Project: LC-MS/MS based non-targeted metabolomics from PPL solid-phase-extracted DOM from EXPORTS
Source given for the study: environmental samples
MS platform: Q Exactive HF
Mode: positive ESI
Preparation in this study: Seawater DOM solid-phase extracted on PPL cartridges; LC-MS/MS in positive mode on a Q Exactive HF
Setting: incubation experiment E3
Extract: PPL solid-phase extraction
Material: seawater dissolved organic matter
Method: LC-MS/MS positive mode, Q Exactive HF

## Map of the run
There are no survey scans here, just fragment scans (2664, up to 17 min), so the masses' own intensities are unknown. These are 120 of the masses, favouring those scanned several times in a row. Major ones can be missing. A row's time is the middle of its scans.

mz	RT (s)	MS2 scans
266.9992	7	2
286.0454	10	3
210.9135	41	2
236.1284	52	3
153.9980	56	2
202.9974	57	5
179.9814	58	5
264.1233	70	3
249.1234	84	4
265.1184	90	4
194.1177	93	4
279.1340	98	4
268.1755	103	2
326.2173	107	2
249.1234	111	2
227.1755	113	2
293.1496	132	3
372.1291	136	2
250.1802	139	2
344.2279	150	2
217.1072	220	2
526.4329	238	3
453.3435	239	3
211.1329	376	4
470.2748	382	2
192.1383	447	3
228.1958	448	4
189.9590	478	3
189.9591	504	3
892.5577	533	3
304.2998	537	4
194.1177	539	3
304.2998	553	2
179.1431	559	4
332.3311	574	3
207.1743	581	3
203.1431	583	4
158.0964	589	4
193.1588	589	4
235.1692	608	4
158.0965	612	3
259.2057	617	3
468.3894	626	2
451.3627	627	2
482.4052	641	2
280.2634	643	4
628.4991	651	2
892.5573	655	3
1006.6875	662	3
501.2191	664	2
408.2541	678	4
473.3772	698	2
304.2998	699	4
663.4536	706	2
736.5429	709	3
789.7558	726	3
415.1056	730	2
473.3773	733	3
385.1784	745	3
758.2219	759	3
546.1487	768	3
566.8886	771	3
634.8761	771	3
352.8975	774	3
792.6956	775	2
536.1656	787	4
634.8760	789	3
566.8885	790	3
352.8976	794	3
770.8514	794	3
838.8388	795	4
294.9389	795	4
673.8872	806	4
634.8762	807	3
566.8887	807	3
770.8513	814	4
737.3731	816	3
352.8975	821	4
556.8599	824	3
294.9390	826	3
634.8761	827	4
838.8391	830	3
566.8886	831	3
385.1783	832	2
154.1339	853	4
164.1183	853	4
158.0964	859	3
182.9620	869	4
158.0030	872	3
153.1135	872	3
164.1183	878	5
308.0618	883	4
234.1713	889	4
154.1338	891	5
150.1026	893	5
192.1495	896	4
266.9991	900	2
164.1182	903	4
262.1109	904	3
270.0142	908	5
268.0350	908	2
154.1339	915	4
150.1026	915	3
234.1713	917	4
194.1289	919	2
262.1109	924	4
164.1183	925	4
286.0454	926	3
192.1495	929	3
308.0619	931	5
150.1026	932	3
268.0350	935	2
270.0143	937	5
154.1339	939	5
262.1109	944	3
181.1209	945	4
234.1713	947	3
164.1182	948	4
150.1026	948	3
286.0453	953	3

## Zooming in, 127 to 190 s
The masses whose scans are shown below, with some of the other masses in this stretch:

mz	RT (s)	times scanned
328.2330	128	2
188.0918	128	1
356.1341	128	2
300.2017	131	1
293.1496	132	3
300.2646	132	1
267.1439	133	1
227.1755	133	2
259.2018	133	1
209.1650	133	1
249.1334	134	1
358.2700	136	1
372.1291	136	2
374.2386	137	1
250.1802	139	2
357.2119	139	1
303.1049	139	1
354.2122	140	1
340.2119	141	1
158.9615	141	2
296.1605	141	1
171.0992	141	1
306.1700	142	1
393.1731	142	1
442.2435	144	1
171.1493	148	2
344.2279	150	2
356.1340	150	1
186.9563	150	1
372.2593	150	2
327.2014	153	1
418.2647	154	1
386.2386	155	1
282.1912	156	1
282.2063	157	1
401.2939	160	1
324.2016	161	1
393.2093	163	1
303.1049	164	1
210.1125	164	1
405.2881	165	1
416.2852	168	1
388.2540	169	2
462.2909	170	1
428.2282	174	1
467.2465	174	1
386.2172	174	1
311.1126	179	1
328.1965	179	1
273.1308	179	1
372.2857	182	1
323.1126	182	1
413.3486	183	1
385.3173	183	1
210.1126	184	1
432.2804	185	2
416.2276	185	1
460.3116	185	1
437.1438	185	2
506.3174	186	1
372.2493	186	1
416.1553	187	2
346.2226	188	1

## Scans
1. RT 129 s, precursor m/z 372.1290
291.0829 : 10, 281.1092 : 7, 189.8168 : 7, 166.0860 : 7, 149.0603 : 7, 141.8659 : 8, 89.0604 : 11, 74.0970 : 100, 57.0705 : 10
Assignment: Ion formula probably C16H22NO9+. This scan alone may not settle the call.
Fragment ions:
166.0860 = C9H12NO2+
149.0603 = C9H9O2+
89.0604 = C4H9O2+
74.0970 = C4H12N+
57.0705 = C4H9+

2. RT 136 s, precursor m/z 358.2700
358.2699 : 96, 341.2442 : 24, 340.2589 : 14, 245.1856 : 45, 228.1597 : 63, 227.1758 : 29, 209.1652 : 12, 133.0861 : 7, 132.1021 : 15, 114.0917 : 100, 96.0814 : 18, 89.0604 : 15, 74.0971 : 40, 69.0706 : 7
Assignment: [M+H]+ of C18H35N3O4; best candidate, uncertain: 6-[6-(6-aminohexanoylamino)hexanoylamino]hexanoic acid, NCCCCCC(=O)NCCCCCC(=O)NCCCCCC(=O)O.
Chance of each structure for C18H35N3O4 [M+H]+:
70% 6-[6-(6-aminohexanoylamino)hexanoylamino]hexanoic acid, NCCCCCC(=O)NCCCCCC(=O)NCCCCCC(=O)O
30% other
Fragment ions:
358.2699 = precursor
341.2442 = C18H33N2O4+ (NH3 lost)
228.1597 = C12H22NO3+
227.1758 = C12H23N2O2+
209.1652 = C12H21N2O+
132.1021 = C6H14NO2+
114.0917 = C6H12NO+
96.0814 = C6H10N+
74.0971 = C4H12N+
69.0706 = C5H9+

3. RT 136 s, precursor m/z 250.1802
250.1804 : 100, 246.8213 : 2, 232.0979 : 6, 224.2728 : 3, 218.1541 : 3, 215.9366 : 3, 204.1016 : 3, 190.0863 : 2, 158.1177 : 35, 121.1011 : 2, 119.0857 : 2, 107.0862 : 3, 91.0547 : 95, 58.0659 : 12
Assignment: Ion C15H24NO2+, likely [M]+ of C15H24NO2; structure open.
Chance of each structure:
21% C[N+](C)(CCCCCC(=O)O)Cc1ccccc1 as [M]+ (in silico)
3% 8-(benzylamino)octanoic acid, O=C(O)CCCCCCCNCc1ccccc1 as [M+H]+
76% other
Fragment ions:
250.1804 = precursor
158.1177 = C8H16NO2+ (C7H8 lost)
91.0547 = C7H7+
58.0659 = C3H8N+

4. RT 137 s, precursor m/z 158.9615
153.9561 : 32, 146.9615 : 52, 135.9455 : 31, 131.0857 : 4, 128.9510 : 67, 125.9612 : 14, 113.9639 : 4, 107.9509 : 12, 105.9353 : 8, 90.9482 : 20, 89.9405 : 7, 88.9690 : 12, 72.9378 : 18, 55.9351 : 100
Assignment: Likely salt cluster ion.

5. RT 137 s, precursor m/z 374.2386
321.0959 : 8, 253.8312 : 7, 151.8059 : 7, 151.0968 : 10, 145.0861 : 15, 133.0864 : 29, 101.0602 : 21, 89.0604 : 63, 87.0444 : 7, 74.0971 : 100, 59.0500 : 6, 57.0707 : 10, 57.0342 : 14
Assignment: The ion is C15H36NO9+. This scan alone may not settle the call.
Fragment ions:
151.0968 = C6H15O4+
145.0861 = C7H13O3+
133.0864 = C6H13O3+
101.0602 = C5H9O2+
89.0604 = C4H9O2+
87.0444 = C4H7O2+
59.0500 = C3H7O+
57.0707 = C4H9+
57.0342 = C3H5O+

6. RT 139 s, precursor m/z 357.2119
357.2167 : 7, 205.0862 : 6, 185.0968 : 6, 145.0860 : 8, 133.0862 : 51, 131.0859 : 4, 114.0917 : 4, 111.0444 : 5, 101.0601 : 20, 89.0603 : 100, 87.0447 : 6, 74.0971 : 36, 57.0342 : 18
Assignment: Ion C15H33O9+, likely [M+H]+ of C15H32O9; structure open.
Chance of each structure for C15H32O9 [M+H]+:
16% 1,3-bis[2-[2-(2-hydroxyethoxy)ethoxy]ethoxy]propan-2-ol, OCCOCCOCCOCC(O)COCCOCCOCCO
84% other
Fragment ions:
357.2167 = precursor
185.0968 = C13H13O+
145.0860 = C7H13O3+
133.0862 = C6H13O3+
131.0859 = C10H11+
111.0444 = C6H7O2+
101.0601 = C5H9O2+
89.0603 = C4H9O2+
87.0447 = C4H7O2+
57.0342 = C3H5O+

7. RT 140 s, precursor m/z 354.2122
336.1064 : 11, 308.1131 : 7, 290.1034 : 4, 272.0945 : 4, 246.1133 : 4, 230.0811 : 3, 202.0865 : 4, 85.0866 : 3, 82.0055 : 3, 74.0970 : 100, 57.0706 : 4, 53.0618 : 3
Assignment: By mass alone: 74.0970 C4H12N+. Ranked ion formulas (unconfirmed): C15H32NO8+ 0.24.

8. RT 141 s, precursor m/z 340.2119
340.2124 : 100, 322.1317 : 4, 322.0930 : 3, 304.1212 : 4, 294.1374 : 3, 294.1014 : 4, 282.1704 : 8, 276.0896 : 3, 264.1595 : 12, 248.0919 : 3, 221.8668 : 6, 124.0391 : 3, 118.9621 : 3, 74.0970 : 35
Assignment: Ion formula probably C18H30NO5+.
Fragment ions:
340.2124 = precursor
282.1704 = C15H24NO4+ (C3H6O lost)
264.1595 = C15H22NO3+ (C3H8O2 lost)
124.0391 = C6H6NO2+
74.0970 = C4H12N+

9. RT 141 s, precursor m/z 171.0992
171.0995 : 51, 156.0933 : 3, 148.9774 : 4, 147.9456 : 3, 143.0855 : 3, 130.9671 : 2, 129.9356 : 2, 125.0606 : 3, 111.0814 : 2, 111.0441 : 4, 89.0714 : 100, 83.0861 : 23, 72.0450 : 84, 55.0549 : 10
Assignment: No confident match or formula.

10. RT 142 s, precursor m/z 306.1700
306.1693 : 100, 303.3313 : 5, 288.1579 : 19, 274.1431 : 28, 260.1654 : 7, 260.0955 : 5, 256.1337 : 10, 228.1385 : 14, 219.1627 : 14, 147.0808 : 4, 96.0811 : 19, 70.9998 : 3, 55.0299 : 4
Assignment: Ion C17H24NO4+, likely [M+H]+ of C17H23NO4; structure open.
Chance of each structure for C17H23NO4 [M+H]+:
20% COC1CC=C2CCN3CCCC4(O)COC(=O)C=C4C23C1
6% COC1CC=C2CCN3CCCC4(CO)OC(=O)C=C4C23C1
4% CCC1=CC2CC3(OC(=O)C=C13)C1CCC(C(OC)OC)N21
3% COC(=O)CCC1CC2=CC(=O)OC23CC1N1CCCCC13 (in silico)
67% other
Fragment ions:
306.1693 = precursor
260.1654 = C16H22NO2+ (CH2O2 lost)
256.1337 = C16H18NO2+
228.1385 = C15H18NO+ (C2H6O3 lost)
219.1627 = C14H21NO+•
147.0808 = C10H11O+
96.0811 = C6H10N+

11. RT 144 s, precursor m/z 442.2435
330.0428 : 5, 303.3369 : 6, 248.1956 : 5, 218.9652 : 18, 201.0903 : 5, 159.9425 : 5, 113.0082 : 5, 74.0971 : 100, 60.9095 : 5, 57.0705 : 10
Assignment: Ion C22H36NO8+, likely [M+H]+ of C22H35NO8; structure open.
Fragment ions:
74.0971 = C4H12N+
57.0705 = C4H9+

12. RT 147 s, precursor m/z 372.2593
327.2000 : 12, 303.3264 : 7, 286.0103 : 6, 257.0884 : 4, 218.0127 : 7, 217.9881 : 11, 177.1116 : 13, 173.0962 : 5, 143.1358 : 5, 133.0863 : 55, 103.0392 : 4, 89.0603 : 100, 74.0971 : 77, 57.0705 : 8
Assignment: The ion is C16H38NO8+.
Fragment ions:
173.0962 = C12H13O+
133.0863 = C6H13O3+
89.0603 = C4H9O2+
57.0705 = C4H9+

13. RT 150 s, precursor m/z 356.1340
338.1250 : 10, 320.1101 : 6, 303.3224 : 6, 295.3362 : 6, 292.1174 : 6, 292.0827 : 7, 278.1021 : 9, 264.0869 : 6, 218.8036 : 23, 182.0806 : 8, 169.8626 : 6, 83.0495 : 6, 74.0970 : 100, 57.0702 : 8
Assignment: The ion is C16H22NO8+.
Fragment ions:
338.1250 = C16H20NO7+ (H2O lost)
292.0827 = C14H14NO6+
278.1021 = C14H16NO5+ (C2H6O3 lost)
264.0869 = C13H14NO5+ (C3H8O3 lost)
83.0495 = C5H7O+
74.0970 = C4H12N+
57.0702 = C4H9+

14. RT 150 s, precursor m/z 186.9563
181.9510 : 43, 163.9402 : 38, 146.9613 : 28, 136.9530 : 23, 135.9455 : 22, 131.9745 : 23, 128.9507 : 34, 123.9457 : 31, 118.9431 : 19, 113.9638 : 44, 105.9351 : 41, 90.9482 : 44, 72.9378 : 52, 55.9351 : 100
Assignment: Likely inorganic or metal-containing ion.

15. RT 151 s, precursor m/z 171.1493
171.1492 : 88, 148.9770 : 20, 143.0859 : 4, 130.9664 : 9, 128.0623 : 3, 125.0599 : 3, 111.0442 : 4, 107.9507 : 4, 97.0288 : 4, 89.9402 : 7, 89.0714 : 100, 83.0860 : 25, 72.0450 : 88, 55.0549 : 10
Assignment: Ion C9H19N2O+, likely [M+H]+ of C9H18N2O; structure open.
Chance of each structure for C9H18N2O [M+H]+:
49% 3-Cyclohexyl-1,1-dimethylurea, CN(C)C(=O)NC1CCCCC1
51% other
Fragment ions:
171.1492 = precursor
89.0714 = C3H9N2O+ (C6H10 lost)
83.0860 = C6H11+ (C3H8N2O lost)
72.0450 = C3H6NO+ (C6H13N lost)
55.0549 = C4H7+

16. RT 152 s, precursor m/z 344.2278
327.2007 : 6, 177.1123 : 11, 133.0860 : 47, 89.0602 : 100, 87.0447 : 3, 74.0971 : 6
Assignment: Best structure, with high confidence: heptaethylene glycol, OCCOCCOCCOCCOCCOCCOCCO (C14H30O8, [M+NH4]+).
Chance of each structure for C14H30O8 [M+NH4]+:
96% heptaethylene glycol, OCCOCCOCCOCCOCCOCCOCCO
4% other
Fragment ions:
177.1123 = C8H17O4+ from *CCOCCOCCOCCO
133.0860 = C6H13O3+ from *CCOCCOCCO
89.0602 = C4H9O2+ from *CCOCCO

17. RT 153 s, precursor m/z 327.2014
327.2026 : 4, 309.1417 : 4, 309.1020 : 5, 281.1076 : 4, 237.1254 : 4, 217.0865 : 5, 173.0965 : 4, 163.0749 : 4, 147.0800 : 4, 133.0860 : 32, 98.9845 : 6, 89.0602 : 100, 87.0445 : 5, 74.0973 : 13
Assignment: Appears at about the same time as scan 16, and together they fit one molecule, C14H30O8, as [M+NH4]+ there and [M+H]+ here. [M+H]+ of C14H30O8; best candidate, uncertain: heptaethylene glycol, OCCOCCOCCOCCOCCOCCOCCO.
Chance of each structure for C14H30O8 [M+H]+:
58% heptaethylene glycol, OCCOCCOCCOCCOCCOCCOCCO
42% other
Fragment ions:
327.2026 = precursor
173.0965 = C12H13O+
133.0860 = C6H13O3+
89.0602 = C4H9O2+
87.0445 = C4H7O2+

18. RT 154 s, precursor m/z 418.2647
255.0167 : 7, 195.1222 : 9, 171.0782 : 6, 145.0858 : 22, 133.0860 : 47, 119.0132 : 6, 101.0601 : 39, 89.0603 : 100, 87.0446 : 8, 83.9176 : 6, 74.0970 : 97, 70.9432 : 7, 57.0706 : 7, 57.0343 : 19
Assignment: The ion is C17H40NO10+. This scan alone may not settle the call.
Fragment ions:
145.0858 = C7H13O3+
133.0860 = C6H13O3+
101.0601 = C5H9O2+
89.0603 = C4H9O2+
87.0446 = C4H7O2+
57.0706 = C4H9+
57.0343 = C3H5O+

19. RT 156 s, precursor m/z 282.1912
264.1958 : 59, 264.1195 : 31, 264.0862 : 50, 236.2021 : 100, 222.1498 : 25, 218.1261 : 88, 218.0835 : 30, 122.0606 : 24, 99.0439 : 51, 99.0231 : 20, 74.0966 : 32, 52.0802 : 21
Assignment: Ion formula probably C12H28NO6+. The call may need more than this one scan.

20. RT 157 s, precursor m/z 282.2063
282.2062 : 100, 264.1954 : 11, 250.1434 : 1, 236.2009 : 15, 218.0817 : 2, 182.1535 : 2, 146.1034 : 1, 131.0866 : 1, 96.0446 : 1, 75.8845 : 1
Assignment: The ion is C16H28NO3+.
Fragment ions:
282.2062 = precursor
236.2009 = C15H26NO+ (CH2O2 lost)
182.1535 = C11H20NO+
131.0866 = C10H11+
96.0446 = C5H6NO+

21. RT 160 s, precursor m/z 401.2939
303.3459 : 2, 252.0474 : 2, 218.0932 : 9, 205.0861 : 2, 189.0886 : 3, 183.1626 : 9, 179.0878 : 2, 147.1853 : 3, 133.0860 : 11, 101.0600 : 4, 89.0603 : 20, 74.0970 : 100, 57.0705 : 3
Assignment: By mass alone: 133.0860 C6H13O3+, 89.0603 C4H9O2+, 74.0970 C4H12N+. Possible markers: 89.0603 (polyethylene glycol unit).

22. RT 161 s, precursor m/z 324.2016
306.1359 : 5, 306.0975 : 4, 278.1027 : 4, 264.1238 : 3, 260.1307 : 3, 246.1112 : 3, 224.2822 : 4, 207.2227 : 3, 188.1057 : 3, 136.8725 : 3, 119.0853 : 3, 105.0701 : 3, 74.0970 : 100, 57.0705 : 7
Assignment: By mass alone: 74.0970 C4H12N+, 57.0705 C4H9+. Ranked ion formulas (unconfirmed): C14H30NO7+ 0.60.

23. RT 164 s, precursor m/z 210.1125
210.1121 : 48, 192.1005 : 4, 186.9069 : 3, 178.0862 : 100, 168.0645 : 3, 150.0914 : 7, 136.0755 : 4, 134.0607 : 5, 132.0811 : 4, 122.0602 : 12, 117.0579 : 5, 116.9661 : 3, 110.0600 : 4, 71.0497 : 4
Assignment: Ion C11H16NO3+, likely [M+H]+ of C11H15NO3; structure open.
Fragment ions:
210.1121 = precursor
178.0862 = C10H12NO2+ (CH4O lost)
150.0914 = C9H12NO+ (C2H4O2 lost)
136.0755 = C8H10NO+ (C3H6O2 lost)
134.0607 = C8H8NO+ (C3H8O2 lost)
122.0602 = C7H8NO+ (C4H8O2 lost)
110.0600 = C6H8NO+

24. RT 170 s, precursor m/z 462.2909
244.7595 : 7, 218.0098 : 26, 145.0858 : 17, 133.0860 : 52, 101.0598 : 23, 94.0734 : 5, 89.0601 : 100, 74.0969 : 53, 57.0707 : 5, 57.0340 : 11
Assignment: The ion is C19H44NO11+. Likely class: Glycerolipids.
Fragment ions:
145.0858 = C7H13O3+
133.0860 = C6H13O3+
101.0598 = C5H9O2+
89.0601 = C4H9O2+
57.0707 = C4H9+
57.0340 = C3H5O+

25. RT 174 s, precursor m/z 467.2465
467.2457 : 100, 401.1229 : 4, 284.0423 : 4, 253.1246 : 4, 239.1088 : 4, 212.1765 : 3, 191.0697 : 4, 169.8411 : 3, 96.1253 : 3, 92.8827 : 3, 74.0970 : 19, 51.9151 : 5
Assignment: The ion is C19H40NaO11+. Another ion of the same compound would help confirm this.

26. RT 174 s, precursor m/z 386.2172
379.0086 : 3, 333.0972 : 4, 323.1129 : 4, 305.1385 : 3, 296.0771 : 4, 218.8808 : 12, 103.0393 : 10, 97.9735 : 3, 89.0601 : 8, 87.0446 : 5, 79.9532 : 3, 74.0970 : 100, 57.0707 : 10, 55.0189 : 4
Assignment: Ranked ion formulas (unconfirmed): C19H32NO7+ 0.71. Under C19H32NO7+: peaks explained: 103.0393 C4H7O3+, 89.0601 C4H9O2+, 87.0446 C4H7O2+, 57.0707 C4H9+.

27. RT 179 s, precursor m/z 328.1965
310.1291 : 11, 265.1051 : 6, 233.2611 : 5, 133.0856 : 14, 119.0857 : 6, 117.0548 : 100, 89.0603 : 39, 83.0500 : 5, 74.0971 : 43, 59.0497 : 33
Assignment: The ion is C13H30NO8+. Likely class: Carboxylic acids and derivatives.
Fragment ions:
133.0856 = C6H13O3+
119.0857 = C9H11+
117.0548 = C5H9O3+
89.0603 = C4H9O2+
83.0500 = C5H7O+
59.0497 = C3H7O+

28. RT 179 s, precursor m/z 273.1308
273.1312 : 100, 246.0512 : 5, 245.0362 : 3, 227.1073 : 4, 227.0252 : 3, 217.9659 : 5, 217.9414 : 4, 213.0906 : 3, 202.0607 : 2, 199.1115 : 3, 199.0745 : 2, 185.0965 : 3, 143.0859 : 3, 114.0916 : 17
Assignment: By mass alone: 143.0859 C11H11+, 114.0916 C6H12NO+.

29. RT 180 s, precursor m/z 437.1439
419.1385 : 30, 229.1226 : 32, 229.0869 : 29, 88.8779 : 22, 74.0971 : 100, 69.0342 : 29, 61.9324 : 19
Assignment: Ion formula probably C21H25O10+. This scan alone may not settle the call.

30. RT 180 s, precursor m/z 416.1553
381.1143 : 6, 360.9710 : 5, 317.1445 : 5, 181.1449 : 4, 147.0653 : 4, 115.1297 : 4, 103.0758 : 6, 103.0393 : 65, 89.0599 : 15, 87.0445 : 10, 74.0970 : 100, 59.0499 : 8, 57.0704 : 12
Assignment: Ion formula probably C18H26NO10+.
Fragment ions:
147.0653 = C6H11O4+
103.0758 = C5H11O2+
103.0393 = C4H7O3+
89.0599 = C4H9O2+
87.0445 = C4H7O2+
59.0499 = C3H7O+
57.0704 = C4H9+

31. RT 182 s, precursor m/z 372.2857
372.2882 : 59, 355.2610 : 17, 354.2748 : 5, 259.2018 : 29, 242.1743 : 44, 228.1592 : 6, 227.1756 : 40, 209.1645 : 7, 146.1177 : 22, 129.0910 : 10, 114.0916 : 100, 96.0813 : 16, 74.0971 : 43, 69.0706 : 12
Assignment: Ion C19H38N3O4+, likely [M+H]+ of C19H37N3O4; structure open. Likely class: Fatty Acyls.
Chance of each structure for C19H37N3O4 [M+H]+:
17% COC(=O)CCCCCNC(=O)CCCCCNC(=O)CCCCCN (in silico)
83% other
Fragment ions:
372.2882 = precursor
355.2610 = C19H35N2O4+ (NH3 lost)
259.2018 = C13H27N2O3+
228.1592 = C12H22NO3+
227.1756 = C12H23N2O2+
209.1645 = C12H21N2O+
146.1177 = C7H16NO2+
129.0910 = C7H13O2+
114.0916 = C6H12NO+
96.0813 = C6H10N+
74.0971 = C4H12N+
69.0706 = C5H9+

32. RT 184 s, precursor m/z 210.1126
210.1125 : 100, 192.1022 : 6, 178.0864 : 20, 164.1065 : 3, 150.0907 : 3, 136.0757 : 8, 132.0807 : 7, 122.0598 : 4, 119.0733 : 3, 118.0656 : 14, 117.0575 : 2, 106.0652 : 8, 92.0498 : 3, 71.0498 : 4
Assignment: Ion C11H16NO3+, likely [M+H]+ of C11H15NO3; structure open.
Chance of each structure for C11H15NO3 [M+H]+:
30% methyl 5-(1-oxidopyridin-1-ium-3-yl)pentanoate, COC(=O)CCCCc1ccc[n+]([O-])c1
70% other
Fragment ions:
210.1125 = precursor
192.1022 = C11H14NO2+ (H2O lost)
178.0864 = C10H12NO2+ (CH4O lost)
164.1065 = C10H14NO+ (CH2O2 lost)
136.0757 = C8H10NO+ (C3H6O2 lost)
132.0807 = C9H10N+ (C2H6O3 lost)
122.0598 = C7H8NO+ (C4H8O2 lost)
119.0733 = C8H9N+•
118.0656 = C8H8N+ (C3H8O3 lost)
117.0575 = C8H7N+•
106.0652 = C7H8N+
92.0498 = C6H6N+
71.0498 = C4H7O+

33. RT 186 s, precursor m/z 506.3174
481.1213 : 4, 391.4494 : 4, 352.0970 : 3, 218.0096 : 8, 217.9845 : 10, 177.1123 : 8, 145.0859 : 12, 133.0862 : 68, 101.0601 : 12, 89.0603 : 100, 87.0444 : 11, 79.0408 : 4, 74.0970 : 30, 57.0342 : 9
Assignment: The ion is C21H48NO12+.
Fragment ions:
177.1123 = C8H17O4+
145.0859 = C7H13O3+
133.0862 = C6H13O3+
101.0601 = C5H9O2+
89.0603 = C4H9O2+
87.0444 = C4H7O2+
57.0342 = C3H5O+

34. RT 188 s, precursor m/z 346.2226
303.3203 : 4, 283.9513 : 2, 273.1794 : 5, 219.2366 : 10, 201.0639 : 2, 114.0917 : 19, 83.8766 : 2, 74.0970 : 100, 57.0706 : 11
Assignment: Ion formula probably C17H32NO6+.
Chance of each structure for C17H31NO6 [M+H]+:
7% CC(C)CNC(=O)C=CCCC(C)OC1OC(CO)C(O)CC1O
6% CC(C)CNC(=O)C=CCCC(C)OC1CC(O)C(O)C(CO)O1
87% other
Fragment ions:
114.0917 = C6H12NO+
74.0970 = C4H12N+
57.0706 = C4H9+

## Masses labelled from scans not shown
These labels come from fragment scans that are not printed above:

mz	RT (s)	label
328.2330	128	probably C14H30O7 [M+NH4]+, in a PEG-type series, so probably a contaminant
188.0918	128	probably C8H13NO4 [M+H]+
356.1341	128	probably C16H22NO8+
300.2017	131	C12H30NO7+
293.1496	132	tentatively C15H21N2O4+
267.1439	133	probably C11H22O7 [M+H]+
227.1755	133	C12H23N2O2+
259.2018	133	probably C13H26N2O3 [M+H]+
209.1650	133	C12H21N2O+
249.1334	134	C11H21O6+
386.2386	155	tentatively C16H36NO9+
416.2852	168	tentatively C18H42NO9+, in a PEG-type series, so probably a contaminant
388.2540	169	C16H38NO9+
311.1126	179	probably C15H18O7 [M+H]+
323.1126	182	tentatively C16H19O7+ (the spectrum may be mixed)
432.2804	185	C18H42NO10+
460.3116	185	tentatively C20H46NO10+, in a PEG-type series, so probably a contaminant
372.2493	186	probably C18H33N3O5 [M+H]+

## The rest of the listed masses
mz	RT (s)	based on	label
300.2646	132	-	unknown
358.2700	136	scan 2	tentatively 6-[6-(6-aminohexanoylamino)hexanoylamino]hexanoic acid, C18H35N3O4 [M+H]+, usually a lab contaminant
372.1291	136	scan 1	tentatively C16H22NO9+
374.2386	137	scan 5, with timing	probably [M+NH4]+ of the molecule that gives 357.2119 (C15H32O9)
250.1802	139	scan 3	probably C15H24NO2 [M]+
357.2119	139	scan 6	probably C15H32O9 [M+H]+
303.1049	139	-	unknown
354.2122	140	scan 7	unknown
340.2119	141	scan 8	tentatively C18H30NO5+
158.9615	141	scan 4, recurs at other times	probably a salt cluster ion (perhaps background, or a peak's tail)
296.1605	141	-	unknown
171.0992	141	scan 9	unknown
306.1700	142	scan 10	probably C17H23NO4 [M+H]+
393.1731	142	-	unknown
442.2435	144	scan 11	probably C22H35NO8 [M+H]+
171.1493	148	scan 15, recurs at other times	probably C9H18N2O [M+H]+ (perhaps background, or a peak's tail)
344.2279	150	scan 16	heptaethylene glycol, C14H30O8 [M+NH4]+, usually a lab contaminant
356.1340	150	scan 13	C16H22NO8+
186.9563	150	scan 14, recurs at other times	probably an inorganic or metal-containing ion (perhaps background, or a peak's tail)
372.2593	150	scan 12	C16H38NO8+, in a PEG-type series, so probably a contaminant
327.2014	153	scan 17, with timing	probably [M+H]+ of the molecule that gives 344.2279 (heptaethylene glycol), usually a lab contaminant
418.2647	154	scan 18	probably C17H40NO10+, in a PEG-type series, so probably a contaminant
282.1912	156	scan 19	tentatively C12H28NO6+
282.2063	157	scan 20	C16H28NO3+
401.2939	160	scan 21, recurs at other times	unknown (perhaps background, or a peak's tail)
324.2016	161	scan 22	unknown
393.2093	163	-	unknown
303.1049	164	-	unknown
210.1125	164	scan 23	probably C11H15NO3 [M+H]+
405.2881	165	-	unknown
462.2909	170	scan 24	C19H44NO11+, in a PEG-type series, so probably a contaminant
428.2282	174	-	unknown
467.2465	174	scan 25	probably C19H40NaO11+
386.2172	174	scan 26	unknown
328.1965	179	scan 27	C13H30NO8+
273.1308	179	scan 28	unknown
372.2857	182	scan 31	probably C19H37N3O4 [M+H]+
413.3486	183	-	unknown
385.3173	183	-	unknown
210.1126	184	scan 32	probably C11H15NO3 [M+H]+
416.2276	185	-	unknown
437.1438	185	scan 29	tentatively C21H25O10+
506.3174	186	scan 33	C21H48NO12+, in a PEG-type series, so probably a contaminant
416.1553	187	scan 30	tentatively C18H26NO10+
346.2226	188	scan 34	tentatively C17H32NO6+

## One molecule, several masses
- At 139 s, 2 masses probably come from one molecule, C15H32O9: 357.2119 [M+H]+ and 374.2386 [M+NH4]+.
- At 150 s, 2 masses probably come from one molecule, heptaethylene glycol (C14H30O8), usually a lab contaminant: 344.2279 [M+NH4]+ and 327.2014 [M+H]+.